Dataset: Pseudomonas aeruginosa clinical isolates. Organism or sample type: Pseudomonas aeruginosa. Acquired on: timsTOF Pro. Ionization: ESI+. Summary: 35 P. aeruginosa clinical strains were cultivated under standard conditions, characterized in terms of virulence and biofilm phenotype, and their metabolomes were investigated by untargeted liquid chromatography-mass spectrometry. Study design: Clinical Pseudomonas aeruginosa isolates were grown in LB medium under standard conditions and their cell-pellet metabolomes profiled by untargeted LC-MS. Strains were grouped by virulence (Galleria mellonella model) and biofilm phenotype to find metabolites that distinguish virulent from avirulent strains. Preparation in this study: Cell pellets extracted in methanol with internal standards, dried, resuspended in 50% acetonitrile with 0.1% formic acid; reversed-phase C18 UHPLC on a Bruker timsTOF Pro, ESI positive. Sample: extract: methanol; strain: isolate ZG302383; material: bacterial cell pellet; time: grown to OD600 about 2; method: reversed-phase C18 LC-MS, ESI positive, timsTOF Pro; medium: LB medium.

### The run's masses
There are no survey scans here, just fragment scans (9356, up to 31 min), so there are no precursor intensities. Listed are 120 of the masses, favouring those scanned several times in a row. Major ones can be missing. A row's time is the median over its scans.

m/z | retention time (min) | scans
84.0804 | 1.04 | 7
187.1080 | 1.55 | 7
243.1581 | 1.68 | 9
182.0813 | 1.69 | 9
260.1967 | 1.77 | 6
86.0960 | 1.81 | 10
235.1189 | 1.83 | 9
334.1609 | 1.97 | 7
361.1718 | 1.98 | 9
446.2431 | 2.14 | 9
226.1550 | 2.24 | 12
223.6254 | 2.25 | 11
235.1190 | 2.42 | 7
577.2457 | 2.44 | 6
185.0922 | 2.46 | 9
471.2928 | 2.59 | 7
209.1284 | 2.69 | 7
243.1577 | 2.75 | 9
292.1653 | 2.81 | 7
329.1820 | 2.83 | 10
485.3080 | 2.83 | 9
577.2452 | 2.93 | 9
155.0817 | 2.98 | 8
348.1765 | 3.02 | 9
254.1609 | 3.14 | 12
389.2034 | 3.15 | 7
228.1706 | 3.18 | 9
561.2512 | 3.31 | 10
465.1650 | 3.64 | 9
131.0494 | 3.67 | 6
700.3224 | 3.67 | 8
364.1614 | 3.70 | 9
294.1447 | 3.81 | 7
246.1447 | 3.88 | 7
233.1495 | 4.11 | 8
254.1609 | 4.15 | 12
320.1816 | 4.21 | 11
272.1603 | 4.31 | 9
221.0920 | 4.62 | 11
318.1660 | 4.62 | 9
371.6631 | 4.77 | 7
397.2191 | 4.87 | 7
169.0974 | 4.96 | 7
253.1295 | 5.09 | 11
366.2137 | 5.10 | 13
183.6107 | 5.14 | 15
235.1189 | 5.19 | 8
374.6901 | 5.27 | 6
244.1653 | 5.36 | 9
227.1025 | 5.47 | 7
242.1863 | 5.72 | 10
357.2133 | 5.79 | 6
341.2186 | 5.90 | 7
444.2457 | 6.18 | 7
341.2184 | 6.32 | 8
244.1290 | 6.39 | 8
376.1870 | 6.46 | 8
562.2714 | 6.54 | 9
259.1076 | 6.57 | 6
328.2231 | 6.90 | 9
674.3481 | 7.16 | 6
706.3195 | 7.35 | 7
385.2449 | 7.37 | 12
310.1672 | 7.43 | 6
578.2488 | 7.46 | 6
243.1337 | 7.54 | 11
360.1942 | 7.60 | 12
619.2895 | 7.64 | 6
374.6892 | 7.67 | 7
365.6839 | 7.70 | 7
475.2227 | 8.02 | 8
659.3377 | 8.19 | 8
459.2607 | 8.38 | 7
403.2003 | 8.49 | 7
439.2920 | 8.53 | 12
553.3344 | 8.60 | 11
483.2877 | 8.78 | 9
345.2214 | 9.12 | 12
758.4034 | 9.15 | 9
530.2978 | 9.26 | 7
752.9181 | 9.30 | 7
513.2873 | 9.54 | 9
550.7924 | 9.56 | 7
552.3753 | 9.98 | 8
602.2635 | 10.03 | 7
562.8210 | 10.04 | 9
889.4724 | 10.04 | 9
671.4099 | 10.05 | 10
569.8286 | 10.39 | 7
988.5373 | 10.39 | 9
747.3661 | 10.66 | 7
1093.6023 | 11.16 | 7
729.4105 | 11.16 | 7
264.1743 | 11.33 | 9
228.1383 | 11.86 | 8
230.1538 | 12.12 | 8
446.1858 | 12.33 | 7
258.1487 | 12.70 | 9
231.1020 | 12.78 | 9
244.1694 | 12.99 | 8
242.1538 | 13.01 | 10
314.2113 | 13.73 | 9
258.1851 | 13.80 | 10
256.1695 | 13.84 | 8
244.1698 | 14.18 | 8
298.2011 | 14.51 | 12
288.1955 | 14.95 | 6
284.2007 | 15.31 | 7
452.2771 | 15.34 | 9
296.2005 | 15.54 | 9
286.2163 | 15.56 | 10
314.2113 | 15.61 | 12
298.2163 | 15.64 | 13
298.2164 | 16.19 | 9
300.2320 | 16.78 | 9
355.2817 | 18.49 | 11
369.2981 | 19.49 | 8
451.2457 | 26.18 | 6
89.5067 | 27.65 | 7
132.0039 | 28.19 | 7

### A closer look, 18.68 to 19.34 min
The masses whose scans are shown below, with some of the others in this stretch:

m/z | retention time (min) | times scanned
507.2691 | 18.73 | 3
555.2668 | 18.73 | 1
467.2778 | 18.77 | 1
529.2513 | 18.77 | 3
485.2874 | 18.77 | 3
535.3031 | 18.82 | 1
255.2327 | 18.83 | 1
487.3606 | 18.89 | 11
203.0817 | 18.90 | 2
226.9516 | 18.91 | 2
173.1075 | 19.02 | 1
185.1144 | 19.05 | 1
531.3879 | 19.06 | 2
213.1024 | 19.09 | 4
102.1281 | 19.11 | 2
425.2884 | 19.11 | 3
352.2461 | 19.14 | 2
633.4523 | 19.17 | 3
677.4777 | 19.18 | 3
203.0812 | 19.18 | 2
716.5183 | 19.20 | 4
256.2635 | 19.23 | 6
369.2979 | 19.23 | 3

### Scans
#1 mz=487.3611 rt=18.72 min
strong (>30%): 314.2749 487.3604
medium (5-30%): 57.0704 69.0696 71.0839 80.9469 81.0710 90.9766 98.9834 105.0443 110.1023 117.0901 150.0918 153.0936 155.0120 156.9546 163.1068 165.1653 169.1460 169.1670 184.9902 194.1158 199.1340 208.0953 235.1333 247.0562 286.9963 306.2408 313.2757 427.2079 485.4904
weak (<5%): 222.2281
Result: Low-mass fragments fit 150.0918 C9H12NO+, 105.0443 C6H5N2+, 69.0696 C5H9+, 57.0704 C4H9+.

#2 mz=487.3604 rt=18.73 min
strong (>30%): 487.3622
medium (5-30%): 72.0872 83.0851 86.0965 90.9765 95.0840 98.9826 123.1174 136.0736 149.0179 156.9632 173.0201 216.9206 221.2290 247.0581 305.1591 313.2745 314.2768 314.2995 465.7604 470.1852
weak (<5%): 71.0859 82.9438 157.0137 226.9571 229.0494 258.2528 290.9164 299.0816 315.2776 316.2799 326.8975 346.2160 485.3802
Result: Low-mass fragments fit 157.0137 C6H5O5+, 123.1174 C9H15+, 86.0965 C5H12N+, 83.0851 C6H11+, 71.0859 C5H11+. Commonly read as 86.0965 (leucine or isoleucine immonium), though other structures fit.

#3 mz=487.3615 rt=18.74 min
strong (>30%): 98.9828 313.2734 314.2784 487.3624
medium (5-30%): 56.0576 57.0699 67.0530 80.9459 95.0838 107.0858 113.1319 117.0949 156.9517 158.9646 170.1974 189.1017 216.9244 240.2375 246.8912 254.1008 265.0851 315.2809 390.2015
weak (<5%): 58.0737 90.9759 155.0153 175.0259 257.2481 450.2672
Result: Low-mass fragments fit 113.1319 C8H17+, 107.0858 C8H11+, 57.0699 C4H9+.

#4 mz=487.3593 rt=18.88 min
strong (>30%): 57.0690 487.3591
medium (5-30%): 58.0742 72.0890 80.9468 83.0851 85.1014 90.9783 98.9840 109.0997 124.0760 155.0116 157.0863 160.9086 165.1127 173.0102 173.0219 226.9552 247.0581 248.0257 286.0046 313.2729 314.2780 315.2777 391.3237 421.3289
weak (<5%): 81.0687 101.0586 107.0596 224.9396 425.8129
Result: Low-mass fragments fit 157.0863 C8H13O3+, 124.0760 C7H10NO+, 85.1014 C6H13+, 83.0851 C6H11+.

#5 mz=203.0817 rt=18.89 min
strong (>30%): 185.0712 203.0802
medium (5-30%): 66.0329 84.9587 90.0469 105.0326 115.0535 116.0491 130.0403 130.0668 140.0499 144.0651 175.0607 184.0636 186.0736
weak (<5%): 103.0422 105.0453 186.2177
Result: [M+H]+ of C11H10N2O2, probably Vasicinone, O=c1c2ccccc2nc2n1CCC2O. Estimated probability 0.71. Class: Diazanaphthalenes.
Peak formulas, by exact mass:
203.0802: precursor
185.0712: C11H9N2O+ (H2O lost)
184.0636: C11H8N2O+•
140.0499: C10H6N+ (CH5NO2 lost)
116.0491: C8H6N+ (C3H5NO2 lost)
115.0535: C9H7+ (C2H4N2O2 lost)
105.0453: C6H5N2+ (C5H6O2 lost)
Chance of each structure for C11H10N2O2 [M+H]+:
Vasicinone, O=c1c2ccccc2nc2n1CCC2O 0.71
something else 0.29

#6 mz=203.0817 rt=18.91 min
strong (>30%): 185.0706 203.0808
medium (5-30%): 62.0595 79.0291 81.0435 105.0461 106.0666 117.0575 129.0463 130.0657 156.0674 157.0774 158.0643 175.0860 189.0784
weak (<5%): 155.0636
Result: [M+H]+ of C11H10N2O2; a weak lead is Vasicinone, O=c1c2ccccc2nc2n1CCC2O or something close to it. Estimated probability 0.60. Class: Diazanaphthalenes.
Peak formulas, by exact mass:
203.0808: precursor
185.0706: C11H9N2O+ (H2O lost)
175.0860: C10H11N2O+ (CO lost)
130.0657: C9H8N+ (C2H3NO2 lost)
117.0575: C8H7N+•
79.0291: C4H3N2+
Chance of each structure for C11H10N2O2 [M+H]+:
Vasicinone, O=c1c2ccccc2nc2n1CCC2O 0.47
something else 0.53

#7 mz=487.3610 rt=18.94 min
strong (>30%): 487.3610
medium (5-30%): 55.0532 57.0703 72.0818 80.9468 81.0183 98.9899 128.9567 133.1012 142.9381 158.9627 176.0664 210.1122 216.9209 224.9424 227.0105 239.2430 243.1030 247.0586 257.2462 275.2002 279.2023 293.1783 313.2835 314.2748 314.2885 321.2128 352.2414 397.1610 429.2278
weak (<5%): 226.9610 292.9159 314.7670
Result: Low-mass fragments fit 133.1012 C10H13+, 57.0703 C4H9+.

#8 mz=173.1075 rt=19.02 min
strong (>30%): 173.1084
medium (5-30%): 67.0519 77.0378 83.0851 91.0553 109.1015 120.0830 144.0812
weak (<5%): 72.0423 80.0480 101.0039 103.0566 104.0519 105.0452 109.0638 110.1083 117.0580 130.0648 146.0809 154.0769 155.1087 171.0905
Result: Ion formula C11H13N2+; adduct and structure open.

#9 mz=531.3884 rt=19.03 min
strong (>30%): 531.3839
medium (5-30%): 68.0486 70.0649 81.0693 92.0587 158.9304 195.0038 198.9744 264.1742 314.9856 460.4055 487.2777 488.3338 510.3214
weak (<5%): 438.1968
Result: Low-mass fragments fit 81.0693 C6H9+, 70.0649 C4H8N+. Commonly read as 70.0649 (proline immonium), though other structures fit.

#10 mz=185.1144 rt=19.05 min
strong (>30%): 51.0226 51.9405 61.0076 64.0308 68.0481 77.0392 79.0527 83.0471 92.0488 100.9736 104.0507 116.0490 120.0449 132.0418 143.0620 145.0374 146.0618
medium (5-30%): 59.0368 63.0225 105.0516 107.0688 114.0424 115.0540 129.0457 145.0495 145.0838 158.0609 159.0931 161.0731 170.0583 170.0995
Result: Neutral losses: C6H6 to 107.0688.

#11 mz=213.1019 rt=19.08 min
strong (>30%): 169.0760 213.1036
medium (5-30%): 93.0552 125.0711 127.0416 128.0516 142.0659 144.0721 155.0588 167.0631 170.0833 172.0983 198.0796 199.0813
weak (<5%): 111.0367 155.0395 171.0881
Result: C13H13N2O+; most likely C13H12N2O as [M+H]+. No structure assigned. A better scan would help confirm this. Estimated probability 0.85.
Peak formulas, by exact mass:
213.1036: precursor
198.0796: C12H10N2O+•
170.0833: C11H10N2+•
169.0760: C11H9N2+ (C2H4O lost)
142.0659: C10H8N+ (C3H5NO lost)
127.0416: C9H5N+•
125.0711: C6H9N2O+ (C7H4 lost)
Chance of each structure for C13H12N2O [M+H]+:
Harmine, COc1ccc2c(c1)[nH]c1c(C)nccc12 0.26
6-Methoxyharman, COc1ccc2[nH]c3c(C)nccc3c2c1 0.13
7-methoxy-1-methyl-2H-pyrido[3,4-b]indole, COc1ccc2c3cc[nH]c(C)c-3nc2c1 0.07
something else 0.54

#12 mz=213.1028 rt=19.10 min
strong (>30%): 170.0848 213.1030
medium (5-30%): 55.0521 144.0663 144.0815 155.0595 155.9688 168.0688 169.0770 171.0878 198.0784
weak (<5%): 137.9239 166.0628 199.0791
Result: [M+H]+ of C13H12N2O, probably Harmine, COc1ccc2c(c1)[nH]c1c(C)nccc12. Estimated probability 0.86. Class: Harmala alkaloids.
Peak formulas, by exact mass:
213.1030: precursor
198.0784: C12H10N2O+•
170.0848: C11H10N2+•
169.0770: C11H9N2+ (C2H4O lost)
168.0688: C11H8N2+•
144.0815: C10H10N+ (C3H3NO lost)
Chance of each structure for C13H12N2O [M+H]+:
Harmine, COc1ccc2c(c1)[nH]c1c(C)nccc12 0.86
something else 0.14

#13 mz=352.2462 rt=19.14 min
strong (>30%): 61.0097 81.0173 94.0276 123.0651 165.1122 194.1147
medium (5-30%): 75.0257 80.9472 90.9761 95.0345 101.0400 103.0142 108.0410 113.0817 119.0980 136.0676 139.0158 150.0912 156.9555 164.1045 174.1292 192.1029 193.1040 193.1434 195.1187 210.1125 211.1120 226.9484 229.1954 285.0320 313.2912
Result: Tentative composition C18H35NNaO4+. A better scan would help confirm this.

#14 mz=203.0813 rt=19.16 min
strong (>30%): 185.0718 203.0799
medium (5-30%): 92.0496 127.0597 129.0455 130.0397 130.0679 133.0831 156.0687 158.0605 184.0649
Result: [M+H]+ of C11H10N2O2; a weak lead is Vasicinone, O=c1c2ccccc2nc2n1CCC2O or something close to it. Estimated probability 0.55.
Peak formulas, by exact mass:
203.0799: precursor
185.0718: C11H9N2O+ (H2O lost)
158.0605: C10H8NO+ (CH3NO lost)
156.0687: C10H8N2+•
129.0455: C8H5N2+ (C3H6O2 lost)
92.0496: C6H6N+
Chance of each structure for C11H10N2O2 [M+H]+:
Vasicinone, O=c1c2ccccc2nc2n1CCC2O 0.25
something else 0.75

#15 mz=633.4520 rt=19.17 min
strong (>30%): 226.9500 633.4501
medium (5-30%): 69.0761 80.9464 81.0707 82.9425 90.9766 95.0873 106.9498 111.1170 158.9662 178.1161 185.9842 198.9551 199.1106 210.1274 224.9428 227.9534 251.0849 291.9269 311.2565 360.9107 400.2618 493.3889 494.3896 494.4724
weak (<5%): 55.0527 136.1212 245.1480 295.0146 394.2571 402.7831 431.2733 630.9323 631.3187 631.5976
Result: Low-mass fragments fit 111.1170 C8H15+, 81.0707 C6H9+.

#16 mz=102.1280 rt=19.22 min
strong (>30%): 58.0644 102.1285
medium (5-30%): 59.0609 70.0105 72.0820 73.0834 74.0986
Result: Ion formula C6H16N+; adduct and structure open. A better scan would help confirm this.

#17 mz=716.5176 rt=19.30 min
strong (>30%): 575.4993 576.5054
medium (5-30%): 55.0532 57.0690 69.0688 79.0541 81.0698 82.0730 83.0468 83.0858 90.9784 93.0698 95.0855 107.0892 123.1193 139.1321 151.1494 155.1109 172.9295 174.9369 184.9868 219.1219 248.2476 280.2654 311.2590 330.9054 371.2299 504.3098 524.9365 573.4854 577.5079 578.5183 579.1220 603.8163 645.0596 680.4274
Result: Neutral losses: C2H8NO4P to 575.4993. Low-mass fragments fit 95.0855 C7H11+, 93.0698 C7H9+, 83.0858 C6H11+, 81.0698 C6H9+, 79.0541 C6H7+.

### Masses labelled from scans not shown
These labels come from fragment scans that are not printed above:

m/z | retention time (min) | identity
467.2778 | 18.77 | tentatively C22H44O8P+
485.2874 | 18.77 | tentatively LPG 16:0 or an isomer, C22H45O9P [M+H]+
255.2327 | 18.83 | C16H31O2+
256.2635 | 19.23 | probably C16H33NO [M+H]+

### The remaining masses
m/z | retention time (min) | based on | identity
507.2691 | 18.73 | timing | probably [M+Na]+ of the molecule that gives 485.2874 (tentatively LPG 16:0 or an isomer)
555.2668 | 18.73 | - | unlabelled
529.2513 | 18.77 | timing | probably [M+2Na-H]+ of the molecule that gives 485.2874 (tentatively LPG 16:0 or an isomer)
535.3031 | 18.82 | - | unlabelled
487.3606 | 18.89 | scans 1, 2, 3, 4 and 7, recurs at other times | unlabelled (perhaps background, or a peak's tail)
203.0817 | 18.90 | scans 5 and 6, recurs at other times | likely Vasicinone, C11H10N2O2 [M+H]+ (perhaps background, or a peak's tail)
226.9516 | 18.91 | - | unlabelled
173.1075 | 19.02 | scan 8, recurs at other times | probably C11H13N2+ (perhaps background, or a peak's tail)
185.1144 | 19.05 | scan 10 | unlabelled
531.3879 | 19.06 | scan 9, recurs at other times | unlabelled (perhaps background, or a peak's tail)
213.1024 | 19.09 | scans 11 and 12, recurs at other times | likely Harmine, C13H12N2O [M+H]+ (perhaps background, or a peak's tail)
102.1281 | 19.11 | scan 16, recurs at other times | probably C6H16N+ (perhaps background, or a peak's tail)
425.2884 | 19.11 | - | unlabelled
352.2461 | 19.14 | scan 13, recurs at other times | tentatively C18H35NNaO4+ (perhaps background, or a peak's tail)
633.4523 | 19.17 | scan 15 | unlabelled
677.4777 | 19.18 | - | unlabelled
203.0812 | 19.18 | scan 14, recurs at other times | tentatively Vasicinone or an isomer, C11H10N2O2 [M+H]+ (perhaps background, or a peak's tail)
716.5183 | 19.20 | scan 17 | unlabelled
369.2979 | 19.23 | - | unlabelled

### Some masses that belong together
- At 18.77 min, 3 masses probably come from one molecule, tentatively LPG 16:0 or an isomer (C22H45O9P): 485.2874 [M+H]+, 507.2691 [M+Na]+ and 529.2513 [M+2Na-H]+.